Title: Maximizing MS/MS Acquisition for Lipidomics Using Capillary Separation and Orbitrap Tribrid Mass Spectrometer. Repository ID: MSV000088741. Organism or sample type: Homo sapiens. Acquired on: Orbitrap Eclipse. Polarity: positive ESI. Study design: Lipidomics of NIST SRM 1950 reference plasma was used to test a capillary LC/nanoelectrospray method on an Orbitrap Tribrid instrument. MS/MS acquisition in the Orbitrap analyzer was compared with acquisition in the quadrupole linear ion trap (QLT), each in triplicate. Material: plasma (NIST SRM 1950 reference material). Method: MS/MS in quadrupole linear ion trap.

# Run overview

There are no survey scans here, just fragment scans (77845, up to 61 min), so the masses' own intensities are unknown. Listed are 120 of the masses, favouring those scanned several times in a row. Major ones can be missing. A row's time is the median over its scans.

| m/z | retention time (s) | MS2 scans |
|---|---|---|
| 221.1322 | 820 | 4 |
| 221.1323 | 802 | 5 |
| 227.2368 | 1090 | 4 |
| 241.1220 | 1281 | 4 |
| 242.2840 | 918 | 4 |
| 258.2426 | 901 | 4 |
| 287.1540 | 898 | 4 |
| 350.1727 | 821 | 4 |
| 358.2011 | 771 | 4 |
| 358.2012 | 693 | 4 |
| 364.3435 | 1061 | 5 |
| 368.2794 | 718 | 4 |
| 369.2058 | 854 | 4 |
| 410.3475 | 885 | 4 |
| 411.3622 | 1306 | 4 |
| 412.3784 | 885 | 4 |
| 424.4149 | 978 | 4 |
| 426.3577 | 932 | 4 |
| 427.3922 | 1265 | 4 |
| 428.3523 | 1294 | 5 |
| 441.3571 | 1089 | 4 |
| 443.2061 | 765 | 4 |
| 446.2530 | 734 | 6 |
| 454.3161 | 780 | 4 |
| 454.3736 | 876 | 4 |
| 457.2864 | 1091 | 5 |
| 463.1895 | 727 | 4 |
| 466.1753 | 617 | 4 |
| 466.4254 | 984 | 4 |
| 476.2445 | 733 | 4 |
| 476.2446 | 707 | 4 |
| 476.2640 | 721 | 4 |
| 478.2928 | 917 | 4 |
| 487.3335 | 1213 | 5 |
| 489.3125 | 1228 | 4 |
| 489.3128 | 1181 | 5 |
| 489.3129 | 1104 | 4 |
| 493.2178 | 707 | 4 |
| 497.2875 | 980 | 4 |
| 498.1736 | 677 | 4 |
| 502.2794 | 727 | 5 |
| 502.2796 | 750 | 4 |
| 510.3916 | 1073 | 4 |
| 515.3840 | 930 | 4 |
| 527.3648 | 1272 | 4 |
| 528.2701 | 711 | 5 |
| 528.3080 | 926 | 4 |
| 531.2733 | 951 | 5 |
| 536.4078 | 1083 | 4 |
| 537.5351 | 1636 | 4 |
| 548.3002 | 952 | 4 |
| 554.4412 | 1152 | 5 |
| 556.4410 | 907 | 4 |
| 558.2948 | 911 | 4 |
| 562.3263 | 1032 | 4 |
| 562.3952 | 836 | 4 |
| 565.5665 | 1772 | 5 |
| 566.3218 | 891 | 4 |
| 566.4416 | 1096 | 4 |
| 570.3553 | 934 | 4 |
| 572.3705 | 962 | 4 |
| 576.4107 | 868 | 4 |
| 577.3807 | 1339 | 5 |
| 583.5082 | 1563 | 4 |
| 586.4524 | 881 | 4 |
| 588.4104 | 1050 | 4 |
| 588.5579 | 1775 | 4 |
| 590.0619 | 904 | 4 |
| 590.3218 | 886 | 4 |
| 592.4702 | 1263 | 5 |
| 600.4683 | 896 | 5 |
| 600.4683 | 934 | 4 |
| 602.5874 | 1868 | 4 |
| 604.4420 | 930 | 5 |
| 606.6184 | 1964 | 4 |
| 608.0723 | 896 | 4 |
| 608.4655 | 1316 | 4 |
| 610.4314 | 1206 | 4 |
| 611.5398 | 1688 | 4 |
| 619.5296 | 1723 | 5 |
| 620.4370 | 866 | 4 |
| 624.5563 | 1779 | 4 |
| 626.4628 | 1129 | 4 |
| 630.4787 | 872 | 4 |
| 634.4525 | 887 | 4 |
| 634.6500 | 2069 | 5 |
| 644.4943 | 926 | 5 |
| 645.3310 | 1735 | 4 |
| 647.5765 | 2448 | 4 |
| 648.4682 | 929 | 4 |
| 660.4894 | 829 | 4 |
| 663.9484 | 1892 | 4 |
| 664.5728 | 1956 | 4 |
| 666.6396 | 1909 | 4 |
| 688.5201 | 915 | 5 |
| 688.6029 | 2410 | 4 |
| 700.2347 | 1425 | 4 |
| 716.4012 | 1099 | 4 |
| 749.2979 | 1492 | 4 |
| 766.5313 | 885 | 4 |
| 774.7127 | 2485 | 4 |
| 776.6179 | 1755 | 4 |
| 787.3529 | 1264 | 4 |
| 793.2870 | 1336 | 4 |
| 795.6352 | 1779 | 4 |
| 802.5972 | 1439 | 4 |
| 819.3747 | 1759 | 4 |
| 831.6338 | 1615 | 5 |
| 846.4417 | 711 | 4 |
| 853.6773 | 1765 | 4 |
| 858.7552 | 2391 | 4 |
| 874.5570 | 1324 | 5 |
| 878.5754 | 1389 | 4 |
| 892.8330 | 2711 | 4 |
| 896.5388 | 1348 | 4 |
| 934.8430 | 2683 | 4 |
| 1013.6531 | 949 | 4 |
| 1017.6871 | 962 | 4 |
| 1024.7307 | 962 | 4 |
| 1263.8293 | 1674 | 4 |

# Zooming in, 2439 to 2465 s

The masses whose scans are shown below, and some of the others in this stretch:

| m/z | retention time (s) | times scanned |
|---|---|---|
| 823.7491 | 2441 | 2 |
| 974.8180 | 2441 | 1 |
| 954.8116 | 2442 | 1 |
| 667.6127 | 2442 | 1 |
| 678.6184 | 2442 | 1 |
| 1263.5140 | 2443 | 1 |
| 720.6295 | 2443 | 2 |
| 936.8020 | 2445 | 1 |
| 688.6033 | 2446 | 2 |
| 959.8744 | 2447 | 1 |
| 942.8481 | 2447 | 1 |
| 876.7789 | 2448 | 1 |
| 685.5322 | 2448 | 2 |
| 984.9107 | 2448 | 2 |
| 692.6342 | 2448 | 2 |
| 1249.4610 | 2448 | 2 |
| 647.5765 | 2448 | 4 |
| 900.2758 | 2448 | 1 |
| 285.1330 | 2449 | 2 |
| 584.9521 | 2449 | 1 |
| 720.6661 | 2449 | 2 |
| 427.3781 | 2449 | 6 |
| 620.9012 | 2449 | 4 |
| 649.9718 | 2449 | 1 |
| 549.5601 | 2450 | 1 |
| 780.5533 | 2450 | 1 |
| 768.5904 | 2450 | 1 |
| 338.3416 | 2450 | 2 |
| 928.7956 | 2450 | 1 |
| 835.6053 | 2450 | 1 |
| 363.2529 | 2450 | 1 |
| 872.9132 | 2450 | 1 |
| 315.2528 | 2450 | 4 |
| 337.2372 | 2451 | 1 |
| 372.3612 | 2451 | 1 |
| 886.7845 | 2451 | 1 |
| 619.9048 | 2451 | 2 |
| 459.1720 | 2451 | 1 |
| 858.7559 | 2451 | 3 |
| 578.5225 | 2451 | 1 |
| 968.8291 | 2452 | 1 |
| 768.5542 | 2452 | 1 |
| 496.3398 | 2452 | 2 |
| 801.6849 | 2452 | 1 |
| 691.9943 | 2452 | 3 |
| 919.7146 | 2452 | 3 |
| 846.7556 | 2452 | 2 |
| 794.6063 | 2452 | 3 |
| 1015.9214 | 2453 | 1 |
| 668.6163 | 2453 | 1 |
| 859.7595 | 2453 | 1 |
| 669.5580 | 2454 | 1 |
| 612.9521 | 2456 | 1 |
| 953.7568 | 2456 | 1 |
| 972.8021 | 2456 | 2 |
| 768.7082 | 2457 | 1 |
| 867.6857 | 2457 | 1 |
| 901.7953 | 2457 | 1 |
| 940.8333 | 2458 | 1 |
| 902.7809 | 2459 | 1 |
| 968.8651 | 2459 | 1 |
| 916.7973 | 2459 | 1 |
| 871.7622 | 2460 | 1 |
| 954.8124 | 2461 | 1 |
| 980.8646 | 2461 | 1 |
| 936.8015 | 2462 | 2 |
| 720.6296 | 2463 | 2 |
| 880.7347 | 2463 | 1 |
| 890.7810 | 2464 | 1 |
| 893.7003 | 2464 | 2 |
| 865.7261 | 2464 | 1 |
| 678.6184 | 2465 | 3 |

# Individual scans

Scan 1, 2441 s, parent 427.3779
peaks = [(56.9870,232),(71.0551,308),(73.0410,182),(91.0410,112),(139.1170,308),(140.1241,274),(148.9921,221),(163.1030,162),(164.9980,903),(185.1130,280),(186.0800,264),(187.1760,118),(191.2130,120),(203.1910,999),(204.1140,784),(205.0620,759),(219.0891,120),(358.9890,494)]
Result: Ion formula C26H51O4+; adduct and structure open. This scan alone may not settle the call. Some main peaks are unassigned, so the spectrum may be mixed.

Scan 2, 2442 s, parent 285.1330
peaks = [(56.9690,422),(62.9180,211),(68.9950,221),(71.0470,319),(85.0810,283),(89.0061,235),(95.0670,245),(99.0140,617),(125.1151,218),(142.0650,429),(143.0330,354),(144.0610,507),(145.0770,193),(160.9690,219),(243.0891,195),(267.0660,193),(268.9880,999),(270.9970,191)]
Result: Unassigned.

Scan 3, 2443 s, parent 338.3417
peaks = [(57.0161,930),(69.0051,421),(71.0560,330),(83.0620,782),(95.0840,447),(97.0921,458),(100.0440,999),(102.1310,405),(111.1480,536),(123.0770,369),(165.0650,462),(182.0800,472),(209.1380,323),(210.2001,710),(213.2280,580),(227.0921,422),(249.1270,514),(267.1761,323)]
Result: No annotation.

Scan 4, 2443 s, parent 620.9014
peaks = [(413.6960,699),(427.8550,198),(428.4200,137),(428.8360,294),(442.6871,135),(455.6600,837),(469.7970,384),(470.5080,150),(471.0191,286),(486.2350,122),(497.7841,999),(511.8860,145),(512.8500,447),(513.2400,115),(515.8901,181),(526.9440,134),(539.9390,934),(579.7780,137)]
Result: Reads as inorganic or metal-containing ion. Confidence 0.65.

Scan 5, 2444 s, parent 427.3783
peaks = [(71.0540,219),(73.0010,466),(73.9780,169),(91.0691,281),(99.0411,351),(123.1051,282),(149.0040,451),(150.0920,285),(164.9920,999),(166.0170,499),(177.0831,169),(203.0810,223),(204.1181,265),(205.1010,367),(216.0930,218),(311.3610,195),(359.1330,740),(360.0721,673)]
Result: Ion formula probably C26H51O4+. This scan alone may not settle the call. Some main peaks are unassigned, so the spectrum may be mixed.

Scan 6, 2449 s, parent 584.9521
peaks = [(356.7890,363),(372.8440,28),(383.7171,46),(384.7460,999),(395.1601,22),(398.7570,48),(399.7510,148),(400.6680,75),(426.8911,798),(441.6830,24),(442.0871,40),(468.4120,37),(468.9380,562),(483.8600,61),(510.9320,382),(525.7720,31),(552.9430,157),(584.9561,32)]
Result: Reads as inorganic or metal-containing ion. Confidence 0.65.

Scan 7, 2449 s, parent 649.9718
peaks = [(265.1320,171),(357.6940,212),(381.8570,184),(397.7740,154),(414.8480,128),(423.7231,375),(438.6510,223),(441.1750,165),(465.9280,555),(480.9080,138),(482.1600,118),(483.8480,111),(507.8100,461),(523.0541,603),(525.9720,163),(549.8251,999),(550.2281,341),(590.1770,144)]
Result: Reads as inorganic or metal-containing ion. Confidence 0.65.

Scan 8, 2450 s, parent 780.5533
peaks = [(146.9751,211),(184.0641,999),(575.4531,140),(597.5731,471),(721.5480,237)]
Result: A weak lead: PC 36:5, C44H78NO8P, [M+H]+. This scan alone may not settle the call. Confidence 0.68.
Peak assignments:
  575.4531 C35H61NO5+•

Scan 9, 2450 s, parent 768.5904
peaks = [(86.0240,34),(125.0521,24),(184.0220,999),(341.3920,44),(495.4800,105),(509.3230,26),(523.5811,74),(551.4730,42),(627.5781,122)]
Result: Ion formula probably C44H83NO7P+. Some main peaks are unassigned, so the spectrum may be mixed.

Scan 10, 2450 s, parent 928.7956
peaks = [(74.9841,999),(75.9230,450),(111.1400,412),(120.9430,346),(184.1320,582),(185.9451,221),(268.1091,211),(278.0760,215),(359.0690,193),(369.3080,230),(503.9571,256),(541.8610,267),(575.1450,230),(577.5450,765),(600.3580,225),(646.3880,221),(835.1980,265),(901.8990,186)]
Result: Ion formula probably C58H106NO7+. Another ion of the same compound would help confirm this. Some main peaks are unassigned, so the spectrum may be mixed.

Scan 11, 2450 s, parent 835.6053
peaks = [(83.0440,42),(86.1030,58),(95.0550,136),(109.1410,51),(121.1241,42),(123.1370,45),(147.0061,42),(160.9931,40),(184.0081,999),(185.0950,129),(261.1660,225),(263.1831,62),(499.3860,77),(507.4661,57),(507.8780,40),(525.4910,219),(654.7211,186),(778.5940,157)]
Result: Ion formula probably C48H85NO8P+. The selected precursor is its M+1 isotope peak.

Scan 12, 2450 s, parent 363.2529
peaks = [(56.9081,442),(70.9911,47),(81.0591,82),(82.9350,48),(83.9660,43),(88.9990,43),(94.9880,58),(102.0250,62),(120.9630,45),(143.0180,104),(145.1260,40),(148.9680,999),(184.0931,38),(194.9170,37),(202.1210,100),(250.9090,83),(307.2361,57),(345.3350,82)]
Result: Ion formula probably C22H35O4+. Some main peaks are unassigned, so the spectrum may be mixed.

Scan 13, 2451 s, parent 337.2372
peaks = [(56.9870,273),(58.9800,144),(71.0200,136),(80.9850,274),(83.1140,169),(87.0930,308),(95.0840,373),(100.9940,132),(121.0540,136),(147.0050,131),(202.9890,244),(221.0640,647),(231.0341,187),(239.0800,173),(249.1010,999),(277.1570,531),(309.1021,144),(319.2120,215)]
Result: Ion formula probably C20H33O4+. Some main peaks are unassigned, so the spectrum may be mixed.

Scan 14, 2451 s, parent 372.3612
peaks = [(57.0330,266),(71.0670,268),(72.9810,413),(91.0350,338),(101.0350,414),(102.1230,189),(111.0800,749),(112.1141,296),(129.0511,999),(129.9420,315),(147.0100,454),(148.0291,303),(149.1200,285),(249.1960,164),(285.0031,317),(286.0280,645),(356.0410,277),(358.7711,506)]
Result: Unassigned.

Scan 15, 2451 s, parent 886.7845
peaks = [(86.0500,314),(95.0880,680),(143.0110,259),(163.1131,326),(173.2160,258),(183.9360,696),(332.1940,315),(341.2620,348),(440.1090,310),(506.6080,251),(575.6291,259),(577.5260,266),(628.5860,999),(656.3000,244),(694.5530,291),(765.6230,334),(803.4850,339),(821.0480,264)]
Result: Ion formula probably C56H104NO6+. Some main peaks are unassigned, so the spectrum may be mixed.

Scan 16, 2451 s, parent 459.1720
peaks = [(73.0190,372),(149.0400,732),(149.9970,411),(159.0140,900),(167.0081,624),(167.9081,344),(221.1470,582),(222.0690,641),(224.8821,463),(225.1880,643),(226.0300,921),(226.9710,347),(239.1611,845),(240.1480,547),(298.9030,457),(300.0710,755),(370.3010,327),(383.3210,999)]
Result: No confident match or formula.

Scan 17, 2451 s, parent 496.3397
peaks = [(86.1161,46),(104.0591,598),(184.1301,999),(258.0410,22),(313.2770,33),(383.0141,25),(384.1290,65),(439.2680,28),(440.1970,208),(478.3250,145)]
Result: Ion formula C24H51NO7P+; adduct and structure open. This scan alone may not settle the call.

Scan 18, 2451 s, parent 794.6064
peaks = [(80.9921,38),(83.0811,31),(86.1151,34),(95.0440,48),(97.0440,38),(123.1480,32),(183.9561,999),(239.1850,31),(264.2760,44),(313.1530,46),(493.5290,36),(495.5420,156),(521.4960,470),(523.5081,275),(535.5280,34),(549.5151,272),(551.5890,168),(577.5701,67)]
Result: Likely the lipid PC O-38:5 (C46H84NO7P, [M+H]+). This scan alone may not settle the call. Confidence 0.78.
Peak assignments:
  521.4960 C37H63N+•
  523.5081 C34H67O3+
  577.5701 C42H73+

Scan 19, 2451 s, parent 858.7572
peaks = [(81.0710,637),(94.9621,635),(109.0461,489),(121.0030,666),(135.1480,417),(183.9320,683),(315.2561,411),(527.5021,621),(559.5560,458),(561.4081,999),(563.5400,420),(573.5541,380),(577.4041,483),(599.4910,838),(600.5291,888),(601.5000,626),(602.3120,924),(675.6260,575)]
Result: Ion formula probably C54H100NO6+. This scan alone may not settle the call.

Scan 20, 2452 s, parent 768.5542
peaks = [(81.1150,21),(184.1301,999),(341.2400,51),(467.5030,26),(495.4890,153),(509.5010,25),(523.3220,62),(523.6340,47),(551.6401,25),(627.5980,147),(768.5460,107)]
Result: Ion formula probably C43H79NO8P+. Some main peaks are unassigned, so the spectrum may be mixed.

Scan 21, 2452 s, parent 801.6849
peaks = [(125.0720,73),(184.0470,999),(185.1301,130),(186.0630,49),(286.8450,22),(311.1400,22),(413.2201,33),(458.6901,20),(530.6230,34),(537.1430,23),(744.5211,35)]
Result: Ion formula probably C46H94N2O6P+.

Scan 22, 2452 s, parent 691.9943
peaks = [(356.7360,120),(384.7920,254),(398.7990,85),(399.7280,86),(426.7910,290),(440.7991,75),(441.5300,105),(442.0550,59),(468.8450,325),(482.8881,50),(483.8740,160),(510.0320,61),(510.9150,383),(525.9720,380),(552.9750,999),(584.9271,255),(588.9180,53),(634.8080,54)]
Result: Reads as inorganic or metal-containing ion. Confidence 0.65.

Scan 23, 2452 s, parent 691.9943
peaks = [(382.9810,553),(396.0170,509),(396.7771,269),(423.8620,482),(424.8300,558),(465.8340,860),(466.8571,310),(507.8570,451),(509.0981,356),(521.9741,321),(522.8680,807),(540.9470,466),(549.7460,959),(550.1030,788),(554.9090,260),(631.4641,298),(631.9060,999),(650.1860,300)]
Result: Reads as inorganic or metal-containing ion. Confidence 0.65.

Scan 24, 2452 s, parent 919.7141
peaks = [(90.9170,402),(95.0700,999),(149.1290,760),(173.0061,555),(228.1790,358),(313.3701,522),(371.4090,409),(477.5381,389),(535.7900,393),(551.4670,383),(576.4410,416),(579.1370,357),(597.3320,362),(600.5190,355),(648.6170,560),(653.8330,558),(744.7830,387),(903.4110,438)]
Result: Ion formula probably C57H100KO6+. Another ion of the same compound would help confirm this. Some main peaks are unassigned, so the spectrum may be mixed.

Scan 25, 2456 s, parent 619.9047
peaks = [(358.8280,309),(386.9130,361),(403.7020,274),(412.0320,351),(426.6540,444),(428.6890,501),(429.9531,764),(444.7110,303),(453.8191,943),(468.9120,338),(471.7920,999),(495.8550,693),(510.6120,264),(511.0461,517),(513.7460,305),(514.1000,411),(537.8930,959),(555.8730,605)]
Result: Reads as inorganic or metal-containing ion. Confidence 0.65.

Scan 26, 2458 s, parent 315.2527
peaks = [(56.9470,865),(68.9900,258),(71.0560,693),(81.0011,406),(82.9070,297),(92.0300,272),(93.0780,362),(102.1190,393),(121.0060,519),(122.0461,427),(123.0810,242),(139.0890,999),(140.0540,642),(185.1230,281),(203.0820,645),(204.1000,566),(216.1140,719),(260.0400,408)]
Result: Ion formula probably C18H35O4+. This scan alone may not settle the call. Some main peaks are unassigned, so the spectrum may be mixed.

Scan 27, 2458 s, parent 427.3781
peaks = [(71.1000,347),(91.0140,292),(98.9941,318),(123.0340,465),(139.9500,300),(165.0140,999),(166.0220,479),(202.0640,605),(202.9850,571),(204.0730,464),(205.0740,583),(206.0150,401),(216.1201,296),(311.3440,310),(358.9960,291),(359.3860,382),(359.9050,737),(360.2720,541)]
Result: Ion formula C26H51O4+; adduct and structure open. This scan alone may not settle the call. Some main peaks are unassigned, so the spectrum may be mixed.

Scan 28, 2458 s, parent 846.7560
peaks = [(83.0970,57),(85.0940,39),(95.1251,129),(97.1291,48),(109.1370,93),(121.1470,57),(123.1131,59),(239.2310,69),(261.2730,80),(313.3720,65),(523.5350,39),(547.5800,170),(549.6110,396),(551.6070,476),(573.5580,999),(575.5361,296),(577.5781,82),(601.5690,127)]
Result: Ion formula probably C53H100NO6+.
Peak assignments:
  547.5800 C38H75O+
  573.5580 C39H73O2+
  575.5361 C38H71O3+

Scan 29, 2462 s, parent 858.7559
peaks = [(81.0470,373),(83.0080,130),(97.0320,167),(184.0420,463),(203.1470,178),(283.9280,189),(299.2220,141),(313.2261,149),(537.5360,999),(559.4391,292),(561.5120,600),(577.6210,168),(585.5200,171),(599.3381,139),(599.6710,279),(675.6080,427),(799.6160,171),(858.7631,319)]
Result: Ion formula probably C54H100NO6+.

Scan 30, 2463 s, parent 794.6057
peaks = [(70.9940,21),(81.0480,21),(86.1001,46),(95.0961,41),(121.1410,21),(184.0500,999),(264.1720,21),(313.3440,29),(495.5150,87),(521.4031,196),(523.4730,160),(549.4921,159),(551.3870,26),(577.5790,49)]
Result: Ion formula probably C46H85NO7P+.

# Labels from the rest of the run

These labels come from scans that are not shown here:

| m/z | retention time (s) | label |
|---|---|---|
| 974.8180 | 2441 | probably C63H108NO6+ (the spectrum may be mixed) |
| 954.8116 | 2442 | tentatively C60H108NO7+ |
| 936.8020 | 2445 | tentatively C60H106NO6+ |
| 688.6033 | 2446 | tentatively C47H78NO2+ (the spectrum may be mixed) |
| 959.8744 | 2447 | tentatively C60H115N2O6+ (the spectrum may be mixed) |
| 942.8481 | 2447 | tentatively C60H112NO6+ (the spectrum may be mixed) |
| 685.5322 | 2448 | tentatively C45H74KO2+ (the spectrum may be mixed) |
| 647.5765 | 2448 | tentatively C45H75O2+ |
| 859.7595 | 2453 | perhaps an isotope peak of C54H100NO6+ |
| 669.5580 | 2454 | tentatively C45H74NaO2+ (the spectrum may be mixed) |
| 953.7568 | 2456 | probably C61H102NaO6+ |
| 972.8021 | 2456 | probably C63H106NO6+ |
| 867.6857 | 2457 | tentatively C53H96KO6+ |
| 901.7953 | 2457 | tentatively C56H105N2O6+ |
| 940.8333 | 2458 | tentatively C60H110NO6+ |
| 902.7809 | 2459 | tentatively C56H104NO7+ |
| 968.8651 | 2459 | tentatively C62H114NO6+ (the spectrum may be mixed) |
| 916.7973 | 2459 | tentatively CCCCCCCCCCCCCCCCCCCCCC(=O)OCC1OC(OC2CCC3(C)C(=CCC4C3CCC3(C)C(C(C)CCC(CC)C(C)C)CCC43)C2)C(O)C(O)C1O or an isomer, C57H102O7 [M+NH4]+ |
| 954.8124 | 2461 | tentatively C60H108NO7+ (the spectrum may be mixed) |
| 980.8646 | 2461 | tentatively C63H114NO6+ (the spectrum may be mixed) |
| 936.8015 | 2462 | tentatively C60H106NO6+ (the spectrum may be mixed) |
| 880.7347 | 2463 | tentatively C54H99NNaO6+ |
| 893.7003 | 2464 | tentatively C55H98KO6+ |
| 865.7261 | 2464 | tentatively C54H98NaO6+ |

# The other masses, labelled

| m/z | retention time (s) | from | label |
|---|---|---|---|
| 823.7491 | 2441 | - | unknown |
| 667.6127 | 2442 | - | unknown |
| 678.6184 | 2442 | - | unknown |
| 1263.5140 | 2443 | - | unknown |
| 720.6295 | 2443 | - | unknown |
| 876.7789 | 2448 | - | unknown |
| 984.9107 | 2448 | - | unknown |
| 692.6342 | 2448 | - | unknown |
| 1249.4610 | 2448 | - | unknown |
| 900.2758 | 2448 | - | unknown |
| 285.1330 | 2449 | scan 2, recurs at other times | unknown (perhaps background, or a peak's tail) |
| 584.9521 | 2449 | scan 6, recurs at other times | probably an inorganic or metal-containing ion (perhaps background, or a peak's tail) |
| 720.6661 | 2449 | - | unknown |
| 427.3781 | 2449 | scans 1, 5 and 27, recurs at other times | probably C26H51O4+ (the spectrum may be mixed) (perhaps background, or a peak's tail) |
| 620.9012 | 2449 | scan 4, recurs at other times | probably an inorganic or metal-containing ion (perhaps background, or a peak's tail) |
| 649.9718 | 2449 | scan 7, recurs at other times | probably an inorganic or metal-containing ion (perhaps background, or a peak's tail) |
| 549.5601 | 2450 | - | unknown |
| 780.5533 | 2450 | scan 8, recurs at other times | tentatively PC 36:5, C44H78NO8P [M+H]+ (perhaps background, or a peak's tail) |
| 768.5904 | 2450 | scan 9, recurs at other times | tentatively C44H83NO7P+ (the spectrum may be mixed) (perhaps background, or a peak's tail) |
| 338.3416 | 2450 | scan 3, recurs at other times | unknown (perhaps background, or a peak's tail) |
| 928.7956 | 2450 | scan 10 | tentatively C58H106NO7+ (the spectrum may be mixed) |
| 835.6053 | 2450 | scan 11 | perhaps an isotope peak of C48H85NO8P+ |
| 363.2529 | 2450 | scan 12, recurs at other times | tentatively C22H35O4+ (the spectrum may be mixed) (perhaps background, or a peak's tail) |
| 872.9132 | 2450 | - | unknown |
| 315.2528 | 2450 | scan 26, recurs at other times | tentatively C18H35O4+ (the spectrum may be mixed) (perhaps background, or a peak's tail) |
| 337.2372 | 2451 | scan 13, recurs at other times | tentatively C20H33O4+ (the spectrum may be mixed) (perhaps background, or a peak's tail) |
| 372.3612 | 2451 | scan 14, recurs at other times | unknown (perhaps background, or a peak's tail) |
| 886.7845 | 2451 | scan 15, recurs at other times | tentatively C56H104NO6+ (the spectrum may be mixed) (perhaps background, or a peak's tail) |
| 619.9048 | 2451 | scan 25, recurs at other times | probably an inorganic or metal-containing ion (perhaps background, or a peak's tail) |
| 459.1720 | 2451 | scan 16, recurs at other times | unknown (perhaps background, or a peak's tail) |
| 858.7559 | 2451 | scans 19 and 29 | tentatively C54H100NO6+ |
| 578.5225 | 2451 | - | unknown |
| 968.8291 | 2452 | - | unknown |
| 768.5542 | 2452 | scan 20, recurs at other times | tentatively C43H79NO8P+ (the spectrum may be mixed) (perhaps background, or a peak's tail) |
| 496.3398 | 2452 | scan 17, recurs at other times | probably C24H51NO7P+ (perhaps background, or a peak's tail) |
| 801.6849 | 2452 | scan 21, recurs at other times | tentatively C46H94N2O6P+ (perhaps background, or a peak's tail) |
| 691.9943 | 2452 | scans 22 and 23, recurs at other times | probably an inorganic or metal-containing ion (perhaps background, or a peak's tail) |
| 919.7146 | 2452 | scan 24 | tentatively C57H100KO6+ (the spectrum may be mixed) |
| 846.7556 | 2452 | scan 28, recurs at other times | tentatively C53H100NO6+ (perhaps background, or a peak's tail) |
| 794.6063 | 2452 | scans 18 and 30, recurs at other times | likely PC O-38:5, C46H84NO7P [M+H]+ (perhaps background, or a peak's tail) |
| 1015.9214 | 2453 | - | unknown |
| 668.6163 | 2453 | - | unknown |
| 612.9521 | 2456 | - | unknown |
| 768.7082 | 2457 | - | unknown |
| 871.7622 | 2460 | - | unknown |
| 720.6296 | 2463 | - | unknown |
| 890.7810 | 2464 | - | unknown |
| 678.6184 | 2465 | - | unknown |